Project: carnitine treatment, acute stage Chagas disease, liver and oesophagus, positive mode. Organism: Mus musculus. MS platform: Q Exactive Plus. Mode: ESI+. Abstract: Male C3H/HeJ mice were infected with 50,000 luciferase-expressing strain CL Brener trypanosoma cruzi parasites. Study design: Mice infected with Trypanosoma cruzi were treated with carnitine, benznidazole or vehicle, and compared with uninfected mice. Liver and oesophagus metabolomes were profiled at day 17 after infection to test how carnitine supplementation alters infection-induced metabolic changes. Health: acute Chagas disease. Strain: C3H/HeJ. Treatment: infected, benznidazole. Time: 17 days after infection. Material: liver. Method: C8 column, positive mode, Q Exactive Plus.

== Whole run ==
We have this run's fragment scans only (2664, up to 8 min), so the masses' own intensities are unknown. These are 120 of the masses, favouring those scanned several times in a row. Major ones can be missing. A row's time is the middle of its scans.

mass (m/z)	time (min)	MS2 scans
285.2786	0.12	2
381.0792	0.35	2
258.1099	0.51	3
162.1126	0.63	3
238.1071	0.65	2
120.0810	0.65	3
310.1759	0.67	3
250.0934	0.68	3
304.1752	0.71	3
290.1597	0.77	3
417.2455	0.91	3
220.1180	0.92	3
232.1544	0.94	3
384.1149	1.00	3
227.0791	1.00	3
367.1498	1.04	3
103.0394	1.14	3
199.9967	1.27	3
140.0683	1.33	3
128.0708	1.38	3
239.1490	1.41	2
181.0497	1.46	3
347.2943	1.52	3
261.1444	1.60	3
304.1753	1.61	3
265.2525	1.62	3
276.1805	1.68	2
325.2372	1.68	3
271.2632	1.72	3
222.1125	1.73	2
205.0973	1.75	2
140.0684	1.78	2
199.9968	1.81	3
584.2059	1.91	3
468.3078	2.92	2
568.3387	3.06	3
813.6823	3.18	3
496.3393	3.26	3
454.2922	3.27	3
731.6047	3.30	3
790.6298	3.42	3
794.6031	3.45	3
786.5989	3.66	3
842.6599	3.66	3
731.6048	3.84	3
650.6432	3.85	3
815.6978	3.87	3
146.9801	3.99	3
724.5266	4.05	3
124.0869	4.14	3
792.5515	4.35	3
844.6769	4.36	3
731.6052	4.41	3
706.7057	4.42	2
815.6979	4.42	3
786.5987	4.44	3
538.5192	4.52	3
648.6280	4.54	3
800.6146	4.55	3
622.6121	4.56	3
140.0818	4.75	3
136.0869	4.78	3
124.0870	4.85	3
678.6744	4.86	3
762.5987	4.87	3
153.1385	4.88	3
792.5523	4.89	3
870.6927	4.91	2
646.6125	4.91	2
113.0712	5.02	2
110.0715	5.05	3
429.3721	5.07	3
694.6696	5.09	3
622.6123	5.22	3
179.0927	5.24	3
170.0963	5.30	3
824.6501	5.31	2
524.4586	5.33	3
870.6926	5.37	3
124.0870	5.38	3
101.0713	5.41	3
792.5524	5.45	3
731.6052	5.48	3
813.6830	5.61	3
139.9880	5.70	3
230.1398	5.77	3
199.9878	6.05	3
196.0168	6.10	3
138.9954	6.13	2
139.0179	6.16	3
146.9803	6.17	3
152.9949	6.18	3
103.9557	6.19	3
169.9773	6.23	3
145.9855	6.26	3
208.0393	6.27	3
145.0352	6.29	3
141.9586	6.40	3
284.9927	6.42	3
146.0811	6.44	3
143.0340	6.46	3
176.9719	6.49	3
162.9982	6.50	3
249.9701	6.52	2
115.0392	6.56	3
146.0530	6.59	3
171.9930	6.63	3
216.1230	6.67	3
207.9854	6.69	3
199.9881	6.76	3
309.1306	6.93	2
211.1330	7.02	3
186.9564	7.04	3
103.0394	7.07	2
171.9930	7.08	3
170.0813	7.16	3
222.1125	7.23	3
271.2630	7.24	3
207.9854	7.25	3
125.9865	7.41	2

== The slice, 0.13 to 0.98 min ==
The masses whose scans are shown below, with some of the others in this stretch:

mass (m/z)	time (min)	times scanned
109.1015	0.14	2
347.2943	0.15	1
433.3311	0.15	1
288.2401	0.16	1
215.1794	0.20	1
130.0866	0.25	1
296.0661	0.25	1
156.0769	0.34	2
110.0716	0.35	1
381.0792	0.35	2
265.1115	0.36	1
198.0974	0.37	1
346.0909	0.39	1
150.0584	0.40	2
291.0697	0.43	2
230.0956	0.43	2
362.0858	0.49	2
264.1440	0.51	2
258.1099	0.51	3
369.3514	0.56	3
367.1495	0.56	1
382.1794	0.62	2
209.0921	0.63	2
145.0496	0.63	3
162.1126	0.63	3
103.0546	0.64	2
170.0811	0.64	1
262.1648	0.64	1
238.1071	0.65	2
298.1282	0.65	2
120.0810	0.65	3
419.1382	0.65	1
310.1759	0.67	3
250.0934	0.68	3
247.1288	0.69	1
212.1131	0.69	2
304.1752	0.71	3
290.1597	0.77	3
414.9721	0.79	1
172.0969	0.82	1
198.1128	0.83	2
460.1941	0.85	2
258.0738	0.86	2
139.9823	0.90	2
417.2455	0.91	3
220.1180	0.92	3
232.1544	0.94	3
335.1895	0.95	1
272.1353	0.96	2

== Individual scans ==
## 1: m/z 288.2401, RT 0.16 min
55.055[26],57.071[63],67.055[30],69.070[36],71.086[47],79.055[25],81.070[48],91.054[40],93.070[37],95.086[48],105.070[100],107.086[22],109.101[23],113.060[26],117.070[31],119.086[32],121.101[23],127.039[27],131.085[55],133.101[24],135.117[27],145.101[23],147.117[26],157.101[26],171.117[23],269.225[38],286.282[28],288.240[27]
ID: Ion formula C20H31O+; adduct and structure open. What was isolated is the M+1 isotope of that ion.

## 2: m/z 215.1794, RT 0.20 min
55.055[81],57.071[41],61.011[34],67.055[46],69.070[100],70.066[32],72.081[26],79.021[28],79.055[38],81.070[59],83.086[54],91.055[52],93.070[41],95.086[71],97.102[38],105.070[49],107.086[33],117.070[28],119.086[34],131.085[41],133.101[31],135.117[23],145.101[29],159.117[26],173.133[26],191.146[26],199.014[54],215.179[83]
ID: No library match. Formula: undetermined. Precursor loses C3H6 to 173.133, C4H8 to 159.117. Low-mass fragments fit 173.133 C13H17+, 159.117 C12H15+, 145.101 C11H13+, 135.117 C10H15+, 133.101 C10H13+, 131.085 C10H11+, 119.086 C9H11+, 117.070 C9H9+, 107.086 C8H11+, 105.070 C8H9+, 97.102 C7H13+, 95.086 C7H11+, 93.070 C7H9+, 91.055 C7H7+, 83.086 C6H11+, 81.070 C6H9+, 79.055 C6H7+, 69.070 C5H9+, 67.055 C5H7+, 57.071 C4H9+, 55.055 C4H7+.

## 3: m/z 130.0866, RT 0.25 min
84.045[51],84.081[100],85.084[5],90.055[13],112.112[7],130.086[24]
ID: [M+H]+ of C6H11NO2; best candidate, uncertain: Pipecolic acid, O=C(O)C1CCCCN1. Class: Carboxylic acids and derivatives.
Peak assignments:
  84.045 C4H6NO+
  84.081 C5H10N+
  90.055 C3H8NO2+
  130.086 precursor
Chance of each structure for C6H11NO2 [M+H]+:
  0.69 Pipecolic acid, O=C(O)C1CCCCN1
  0.31 none of these

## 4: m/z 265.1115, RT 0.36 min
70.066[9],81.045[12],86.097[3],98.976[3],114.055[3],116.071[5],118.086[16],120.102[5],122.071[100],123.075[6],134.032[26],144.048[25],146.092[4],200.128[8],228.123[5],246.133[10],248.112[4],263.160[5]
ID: Ion formula C12H17N4OS+; adduct and structure open. Class: Diazines. This scan alone may not settle the call.
Peak assignments:
  70.066 C4H8N+
  81.045 C4H5N2+
  122.071 C6H8N3+
  144.048 C6H10NOS+

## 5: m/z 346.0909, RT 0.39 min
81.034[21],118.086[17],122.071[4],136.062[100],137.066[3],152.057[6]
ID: Tentatively COP(=O)(O)OCC1OC(n2cnc3c(N)ncnc32)CC1O or a related isomer (C11H16N5O6P, [M+H]+). Class: Purine nucleotides.
Peak assignments:
  81.034 C5H5O+
  118.086 C5H12NO2+
  122.071 C6H8N3+
Chance of each structure for C11H16N5O6P [M+H]+:
  0.13 COP(=O)(O)OCC1OC(n2cnc3c(N)ncnc32)CC1O
  0.13 COC1CC(n2cnc3c(N)ncnc32)OC1COP(=O)(O)O
  0.74 none of these

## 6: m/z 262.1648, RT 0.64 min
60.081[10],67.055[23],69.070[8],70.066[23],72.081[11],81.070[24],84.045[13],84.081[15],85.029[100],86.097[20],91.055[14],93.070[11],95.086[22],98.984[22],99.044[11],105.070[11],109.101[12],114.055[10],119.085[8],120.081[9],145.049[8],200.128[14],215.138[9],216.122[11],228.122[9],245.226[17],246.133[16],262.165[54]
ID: Fragments are those of a acylcarnitine. Mass fits CAR 5:0;O, C12H23NO5, as [M+H]+. The places of the oxygens and of any double bond are not determined.
Peak assignments:
  60.081 C3H10N+
  67.055 C5H7+
  69.070 C5H9+
  70.066 C4H8N+
  72.081 C4H10N+
  81.070 C6H9+
  84.045 C4H6NO+
  84.081 C5H10N+
  85.029 C4H5O2+
  86.097 C5H12N+
  91.055 C7H7+
  93.070 C7H9+
  95.086 C7H11+
  99.044 C5H7O2+
  105.070 C8H9+
  109.101 C8H13+
  114.055 C5H8NO2+
  119.085 C9H11+
  120.081 C8H10N+
  145.049 C6H9O4+
  200.128 C10H18NO3+
  228.122 C11H18NO4+
  246.133 C11H20NO5+
  262.165 precursor

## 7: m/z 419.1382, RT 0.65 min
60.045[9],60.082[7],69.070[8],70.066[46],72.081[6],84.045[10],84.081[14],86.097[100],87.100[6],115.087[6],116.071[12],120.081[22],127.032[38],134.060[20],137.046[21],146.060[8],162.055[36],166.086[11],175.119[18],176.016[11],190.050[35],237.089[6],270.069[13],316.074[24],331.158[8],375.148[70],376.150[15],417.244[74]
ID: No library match. Formula: undetermined. Low-mass fragments fit 120.081 C8H10N+, 116.071 C5H10NO2+, 115.087 C5H11N2O+, 86.097 C5H12N+, 84.081 C5H10N+, 84.045 C4H6NO+, 72.081 C4H10N+, 70.066 C4H8N+, 69.070 C5H9+, 60.082 C3H10N+, 60.045 C2H6NO+.

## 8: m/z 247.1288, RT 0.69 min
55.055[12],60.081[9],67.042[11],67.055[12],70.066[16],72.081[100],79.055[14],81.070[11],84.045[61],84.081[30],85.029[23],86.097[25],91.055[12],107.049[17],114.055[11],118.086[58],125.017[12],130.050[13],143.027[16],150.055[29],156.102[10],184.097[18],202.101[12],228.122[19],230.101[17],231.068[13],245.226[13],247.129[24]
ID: Likely formula C10H18N2O5 ([M+H]+, ion C10H19N2O5+). Class: Carboxylic acids and derivatives.
Peak assignments:
  55.055 C4H7+
  60.081 C3H10N+
  67.055 C5H7+
  70.066 C4H8N+
  72.081 C4H10N+
  79.055 C6H7+
  81.070 C6H9+
  84.045 C4H6NO+
  84.081 C5H10N+
  85.029 C4H5O2+
  86.097 C5H12N+
  91.055 C7H7+
  107.049 C7H7O+
  114.055 C5H8NO2+
  118.086 C5H12NO2+
  130.050 C5H8NO3+
  150.055 C8H8NO2+
  156.102 C8H14NO2+
  184.097 C9H14NO3+
  247.129 precursor
Chance of each structure for C10H18N2O5 [M+H]+:
  0.36 gamma-glutamylvaline, CC(C)C(NC(=O)CCC(N)C(=O)O)C(=O)O
  0.10 2-amino-5-[[(1S)-1-carboxybutyl]amino]-5-oxopentanoic acid, CCCC(NC(=O)CCC(N)C(=O)O)C(=O)O
  0.54 none of these

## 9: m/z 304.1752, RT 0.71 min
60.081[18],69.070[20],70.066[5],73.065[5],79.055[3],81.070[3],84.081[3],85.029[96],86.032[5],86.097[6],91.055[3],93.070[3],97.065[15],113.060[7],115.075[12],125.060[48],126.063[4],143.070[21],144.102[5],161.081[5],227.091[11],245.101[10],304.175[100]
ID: [M+H]+ of CAR 7:1;O2, C14H25NO6 (rule-based lipid annotation). Only the carbons, unsaturation and extra oxygens of the chain are known.
Peak assignments:
  60.081 C3H10N+
  69.070 C5H9+
  70.066 C4H8N+
  73.065 C4H9O+
  85.029 C4H5O2+
  86.097 C5H12N+
  97.065 C6H9O+
  113.060 C6H9O2+
  115.075 C6H11O2+
  125.060 C7H9O2+
  143.070 C7H11O3+
  144.102 C7H14NO2+
  161.081 C7H13O4+
  227.091 C11H15O5+
  245.101 C11H17O6+
  304.175 precursor

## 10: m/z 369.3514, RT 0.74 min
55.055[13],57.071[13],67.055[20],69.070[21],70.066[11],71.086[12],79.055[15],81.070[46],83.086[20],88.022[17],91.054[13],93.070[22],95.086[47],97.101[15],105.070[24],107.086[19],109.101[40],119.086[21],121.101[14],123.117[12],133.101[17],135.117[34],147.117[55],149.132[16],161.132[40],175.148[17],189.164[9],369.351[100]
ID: The ion is best explained as C27H45+.
Peak assignments:
  55.055 C4H7+
  57.071 C4H9+
  67.055 C5H7+
  69.070 C5H9+
  71.086 C5H11+
  79.055 C6H7+
  81.070 C6H9+
  83.086 C6H11+
  91.054 C7H7+
  93.070 C7H9+
  95.086 C7H11+
  97.101 C7H13+
  105.070 C8H9+
  107.086 C8H11+
  109.101 C8H13+
  119.086 C9H11+
  121.101 C9H13+
  123.117 C9H15+
  133.101 C10H13+
  135.117 C10H15+
  147.117 C11H15+
  149.132 C11H17+
  161.132 C12H17+
  175.148 C13H19+
  189.164 C14H21+
  369.351 precursor

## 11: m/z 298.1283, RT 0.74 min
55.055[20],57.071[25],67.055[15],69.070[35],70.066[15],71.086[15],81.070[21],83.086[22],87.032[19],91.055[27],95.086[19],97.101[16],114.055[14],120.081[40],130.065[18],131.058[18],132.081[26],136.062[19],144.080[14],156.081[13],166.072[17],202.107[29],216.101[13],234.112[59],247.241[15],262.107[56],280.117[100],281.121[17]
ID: Likely formula C14H19NO6 ([M+H]+, ion C14H20NO6+).
Peak assignments:
  55.055 C4H7+
  57.071 C4H9+
  67.055 C5H7+
  69.070 C5H9+
  70.066 C4H8N+
  71.086 C5H11+
  81.070 C6H9+
  83.086 C6H11+
  91.055 C7H7+
  95.086 C7H11+
  97.101 C7H13+
  114.055 C5H8NO2+
  120.081 C8H10N+
  130.065 C9H8N+
  132.081 C9H10N+
  144.080 C10H10N+
  156.081 C11H10N+
  166.072 C5H12NO5+
  202.107 C9H16NO4+
  216.101 C13H14NO2+
  234.112 C13H16NO3+
  262.107 C14H16NO4+
  280.117 C14H18NO5+

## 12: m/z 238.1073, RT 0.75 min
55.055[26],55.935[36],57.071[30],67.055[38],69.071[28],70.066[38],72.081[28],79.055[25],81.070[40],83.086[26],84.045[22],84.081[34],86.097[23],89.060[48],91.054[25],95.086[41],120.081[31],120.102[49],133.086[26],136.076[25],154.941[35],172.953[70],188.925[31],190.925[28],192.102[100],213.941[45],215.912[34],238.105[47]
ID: Ion formula C12H16NO4+; adduct and structure open.
Peak assignments:
  55.055 C4H7+
  57.071 C4H9+
  67.055 C5H7+
  69.071 C5H9+
  70.066 C4H8N+
  72.081 C4H10N+
  79.055 C6H7+
  81.070 C6H9+
  83.086 C6H11+
  84.045 C4H6NO+
  84.081 C5H10N+
  86.097 C5H12N+
  89.060 C4H9O2+
  91.054 C7H7+
  95.086 C7H11+
  120.081 C8H10N+
  133.086 C6H13O3+
  136.076 C8H10NO+
  192.102 C11H14NO2+
  238.105 precursor
Chance of each structure for C12H15NO4 [M+H]+:
  0.23 CC(C(=O)O)N1C(=O)C2C3CCC(C3)C2C1=O
  0.08 O=C(O)C1CCC(CN2C(=O)C=CC2=O)CC1
  0.69 none of these

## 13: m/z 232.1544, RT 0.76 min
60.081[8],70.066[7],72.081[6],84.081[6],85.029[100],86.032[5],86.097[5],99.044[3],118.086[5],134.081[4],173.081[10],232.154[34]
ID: Fragments are those of a acylcarnitine. Mass fits CAR 4:0, C11H21NO4, as [M+H]+.
Peak assignments:
  60.081 C3H10N+
  70.066 C4H8N+
  72.081 C4H10N+
  84.081 C5H10N+
  85.029 C4H5O2+
  86.097 C5H12N+
  118.086 C5H12NO2+
  173.081 C8H13O4+
  232.154 precursor

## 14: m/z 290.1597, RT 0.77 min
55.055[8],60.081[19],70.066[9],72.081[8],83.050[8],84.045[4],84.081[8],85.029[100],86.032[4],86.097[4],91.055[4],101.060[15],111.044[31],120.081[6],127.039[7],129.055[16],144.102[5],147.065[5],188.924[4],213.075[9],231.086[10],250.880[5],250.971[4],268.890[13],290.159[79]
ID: [M+H]+ of CAR 6:1;O2, C13H23NO6 (rule-based lipid annotation). Only the carbons, unsaturation and extra oxygens of the chain are known.
Peak assignments:
  55.055 C4H7+
  60.081 C3H10N+
  70.066 C4H8N+
  72.081 C4H10N+
  83.050 C5H7O+
  84.045 C4H6NO+
  84.081 C5H10N+
  85.029 C4H5O2+
  101.060 C5H9O2+
  111.044 C6H7O2+
  120.081 C8H10N+
  127.039 C6H7O3+
  129.055 C6H9O3+
  144.102 C7H14NO2+
  147.065 C6H11O4+
  213.075 C10H13O5+
  231.086 C10H15O6+
  290.159 precursor

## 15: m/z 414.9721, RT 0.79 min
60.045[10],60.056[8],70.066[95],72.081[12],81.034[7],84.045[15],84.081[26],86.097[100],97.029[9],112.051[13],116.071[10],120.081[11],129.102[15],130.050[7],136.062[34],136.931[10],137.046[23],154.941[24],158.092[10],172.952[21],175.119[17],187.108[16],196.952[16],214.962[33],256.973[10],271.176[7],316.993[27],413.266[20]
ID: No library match. Formula: undetermined. Low-mass fragments fit 158.092 C6H12N3O2+, 130.050 C5H8NO3+, 120.081 C8H10N+, 116.071 C5H10NO2+, 97.029 C5H5O2+, 86.097 C5H12N+, 84.081 C5H10N+, 84.045 C4H6NO+, 81.034 C5H5O+, 72.081 C4H10N+, 70.066 C4H8N+, 60.045 C2H6NO+.

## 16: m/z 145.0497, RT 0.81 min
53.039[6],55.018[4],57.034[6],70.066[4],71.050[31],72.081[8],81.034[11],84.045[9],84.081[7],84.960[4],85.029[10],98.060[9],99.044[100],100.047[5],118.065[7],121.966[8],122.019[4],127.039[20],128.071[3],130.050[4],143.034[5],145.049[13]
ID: Ion formula C6H9O4+; adduct and structure open.
Peak assignments:
  53.039 C4H5+
  55.018 C3H3O+
  57.034 C3H5O+
  71.050 C4H7O+
  81.034 C5H5O+
  85.029 C4H5O2+
  99.044 C5H7O2+
  127.039 C6H7O3+
  145.049 precursor

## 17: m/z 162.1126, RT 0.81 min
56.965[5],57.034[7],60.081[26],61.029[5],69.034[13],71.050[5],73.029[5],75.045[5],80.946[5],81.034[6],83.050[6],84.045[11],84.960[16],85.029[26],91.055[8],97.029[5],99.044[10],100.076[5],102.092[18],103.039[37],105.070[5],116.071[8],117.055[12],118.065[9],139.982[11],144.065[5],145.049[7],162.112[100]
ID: Ion formula C7H16NO3+; adduct and structure open.
Peak assignments:
  57.034 C3H5O+
  60.081 C3H10N+
  61.029 C2H5O2+
  69.034 C4H5O+
  71.050 C4H7O+
  73.029 C3H5O2+
  75.045 C3H7O2+
  81.034 C5H5O+
  83.050 C5H7O+
  84.045 C4H6NO+
  85.029 C4H5O2+
  91.055 C7H7+
  99.044 C5H7O2+
  100.076 C5H10NO+
  102.092 C5H12NO+
  103.039 C4H7O3+
  116.071 C5H10NO2+
  117.055 C5H9O3+
  162.112 precursor

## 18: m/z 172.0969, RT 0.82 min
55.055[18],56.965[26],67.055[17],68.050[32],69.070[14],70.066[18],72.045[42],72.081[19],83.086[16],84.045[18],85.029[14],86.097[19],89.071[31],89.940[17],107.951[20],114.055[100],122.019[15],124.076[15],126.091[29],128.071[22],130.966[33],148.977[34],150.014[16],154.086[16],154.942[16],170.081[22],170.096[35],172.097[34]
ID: Likely formula C8H13NO3 ([M+H]+, ion C8H14NO3+).
Peak assignments:
  55.055 C4H7+
  67.055 C5H7+
  68.050 C4H6N+
  69.070 C5H9+
  70.066 C4H8N+
  72.045 C3H6NO+
  72.081 C4H10N+
  83.086 C6H11+
  84.045 C4H6NO+
  85.029 C4H5O2+
  86.097 C5H12N+
  114.055 C5H8NO2+
  124.076 C7H10NO+
  126.091 C7H12NO+
  128.071 C6H10NO2+
  154.086 C8H12NO2+
  172.097 precursor
Chance of each structure:
  0.11 diethadione, CCC1(CC)COC(=O)NC1=O as [M+H]+
  0.04 1,7.alpha.-Diepialexine, OCC1C(O)C(O)C2C(O)CCN12 as [M+H-H2O]+
  0.85 none of these

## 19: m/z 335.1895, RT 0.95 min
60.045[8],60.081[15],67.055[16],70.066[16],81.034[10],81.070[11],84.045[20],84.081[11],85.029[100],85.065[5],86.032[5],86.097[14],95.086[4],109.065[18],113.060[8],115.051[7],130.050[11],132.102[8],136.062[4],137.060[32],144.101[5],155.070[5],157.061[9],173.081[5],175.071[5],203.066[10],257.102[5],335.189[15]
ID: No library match. Formula: undetermined. Low-mass fragments fit 130.050 C5H8NO3+, 115.051 C4H7N2O2+, 113.060 C6H9O2+, 109.065 C7H9O+, 86.097 C5H12N+, 85.029 C4H5O2+, 84.081 C5H10N+, 84.045 C4H6NO+, 81.070 C6H9+, 81.034 C5H5O+, 70.066 C4H8N+, 67.055 C5H7+, 60.081 C3H10N+, 60.045 C2H6NO+.

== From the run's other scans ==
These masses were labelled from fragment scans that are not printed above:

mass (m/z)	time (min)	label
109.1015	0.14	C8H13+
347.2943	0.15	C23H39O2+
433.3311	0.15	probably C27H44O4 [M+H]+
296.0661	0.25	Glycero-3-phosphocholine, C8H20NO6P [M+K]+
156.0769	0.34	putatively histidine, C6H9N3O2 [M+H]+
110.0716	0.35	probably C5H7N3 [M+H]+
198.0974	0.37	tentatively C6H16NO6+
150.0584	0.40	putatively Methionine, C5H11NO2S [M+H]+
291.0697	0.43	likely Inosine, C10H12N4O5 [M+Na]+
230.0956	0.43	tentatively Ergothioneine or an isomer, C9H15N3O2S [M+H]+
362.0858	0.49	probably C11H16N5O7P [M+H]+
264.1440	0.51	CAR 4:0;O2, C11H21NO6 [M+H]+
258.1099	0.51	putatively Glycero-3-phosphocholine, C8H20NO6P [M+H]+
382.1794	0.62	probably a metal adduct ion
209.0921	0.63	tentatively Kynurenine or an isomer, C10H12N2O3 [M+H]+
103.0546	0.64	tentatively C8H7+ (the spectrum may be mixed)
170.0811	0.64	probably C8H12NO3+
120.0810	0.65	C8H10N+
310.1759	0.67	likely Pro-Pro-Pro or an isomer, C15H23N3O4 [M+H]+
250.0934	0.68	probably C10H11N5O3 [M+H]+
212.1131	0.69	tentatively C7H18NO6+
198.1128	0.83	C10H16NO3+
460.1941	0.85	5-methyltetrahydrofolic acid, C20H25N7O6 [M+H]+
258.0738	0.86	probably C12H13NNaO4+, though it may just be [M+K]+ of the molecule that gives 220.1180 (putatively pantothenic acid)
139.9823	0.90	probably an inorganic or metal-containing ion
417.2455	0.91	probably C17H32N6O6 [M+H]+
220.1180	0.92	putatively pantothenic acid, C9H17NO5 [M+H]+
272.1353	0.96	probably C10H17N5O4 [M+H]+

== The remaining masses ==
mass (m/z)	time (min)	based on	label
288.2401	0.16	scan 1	perhaps an isotope peak of C20H31O+
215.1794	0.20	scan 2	unassigned
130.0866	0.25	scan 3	tentatively Pipecolic acid, C6H11NO2 [M+H]+
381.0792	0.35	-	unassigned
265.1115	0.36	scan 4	probably C12H17N4OS+
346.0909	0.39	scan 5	tentatively COP(=O)(O)OCC1OC(n2cnc3c(N)ncnc32)CC1O or an isomer, C11H16N5O6P [M+H]+
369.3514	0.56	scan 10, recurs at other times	C27H45+ (perhaps background, or a peak's tail)
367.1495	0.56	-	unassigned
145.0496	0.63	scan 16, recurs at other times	C6H9O4+ (perhaps background, or a peak's tail)
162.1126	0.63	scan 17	C7H16NO3+
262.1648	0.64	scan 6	CAR 5:0;O, C12H23NO5 [M+H]+
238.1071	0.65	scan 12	C12H16NO4+
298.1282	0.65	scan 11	probably C14H19NO6 [M+H]+
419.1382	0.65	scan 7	unassigned
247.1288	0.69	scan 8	probably C10H18N2O5 [M+H]+
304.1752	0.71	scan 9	CAR 7:1;O2, C14H25NO6 [M+H]+
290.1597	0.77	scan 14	CAR 6:1;O2, C13H23NO6 [M+H]+
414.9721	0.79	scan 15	unassigned
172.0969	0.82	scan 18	probably C8H13NO3 [M+H]+
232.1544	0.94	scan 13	CAR 4:0, C11H21NO4 [M+H]+
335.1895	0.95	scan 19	unassigned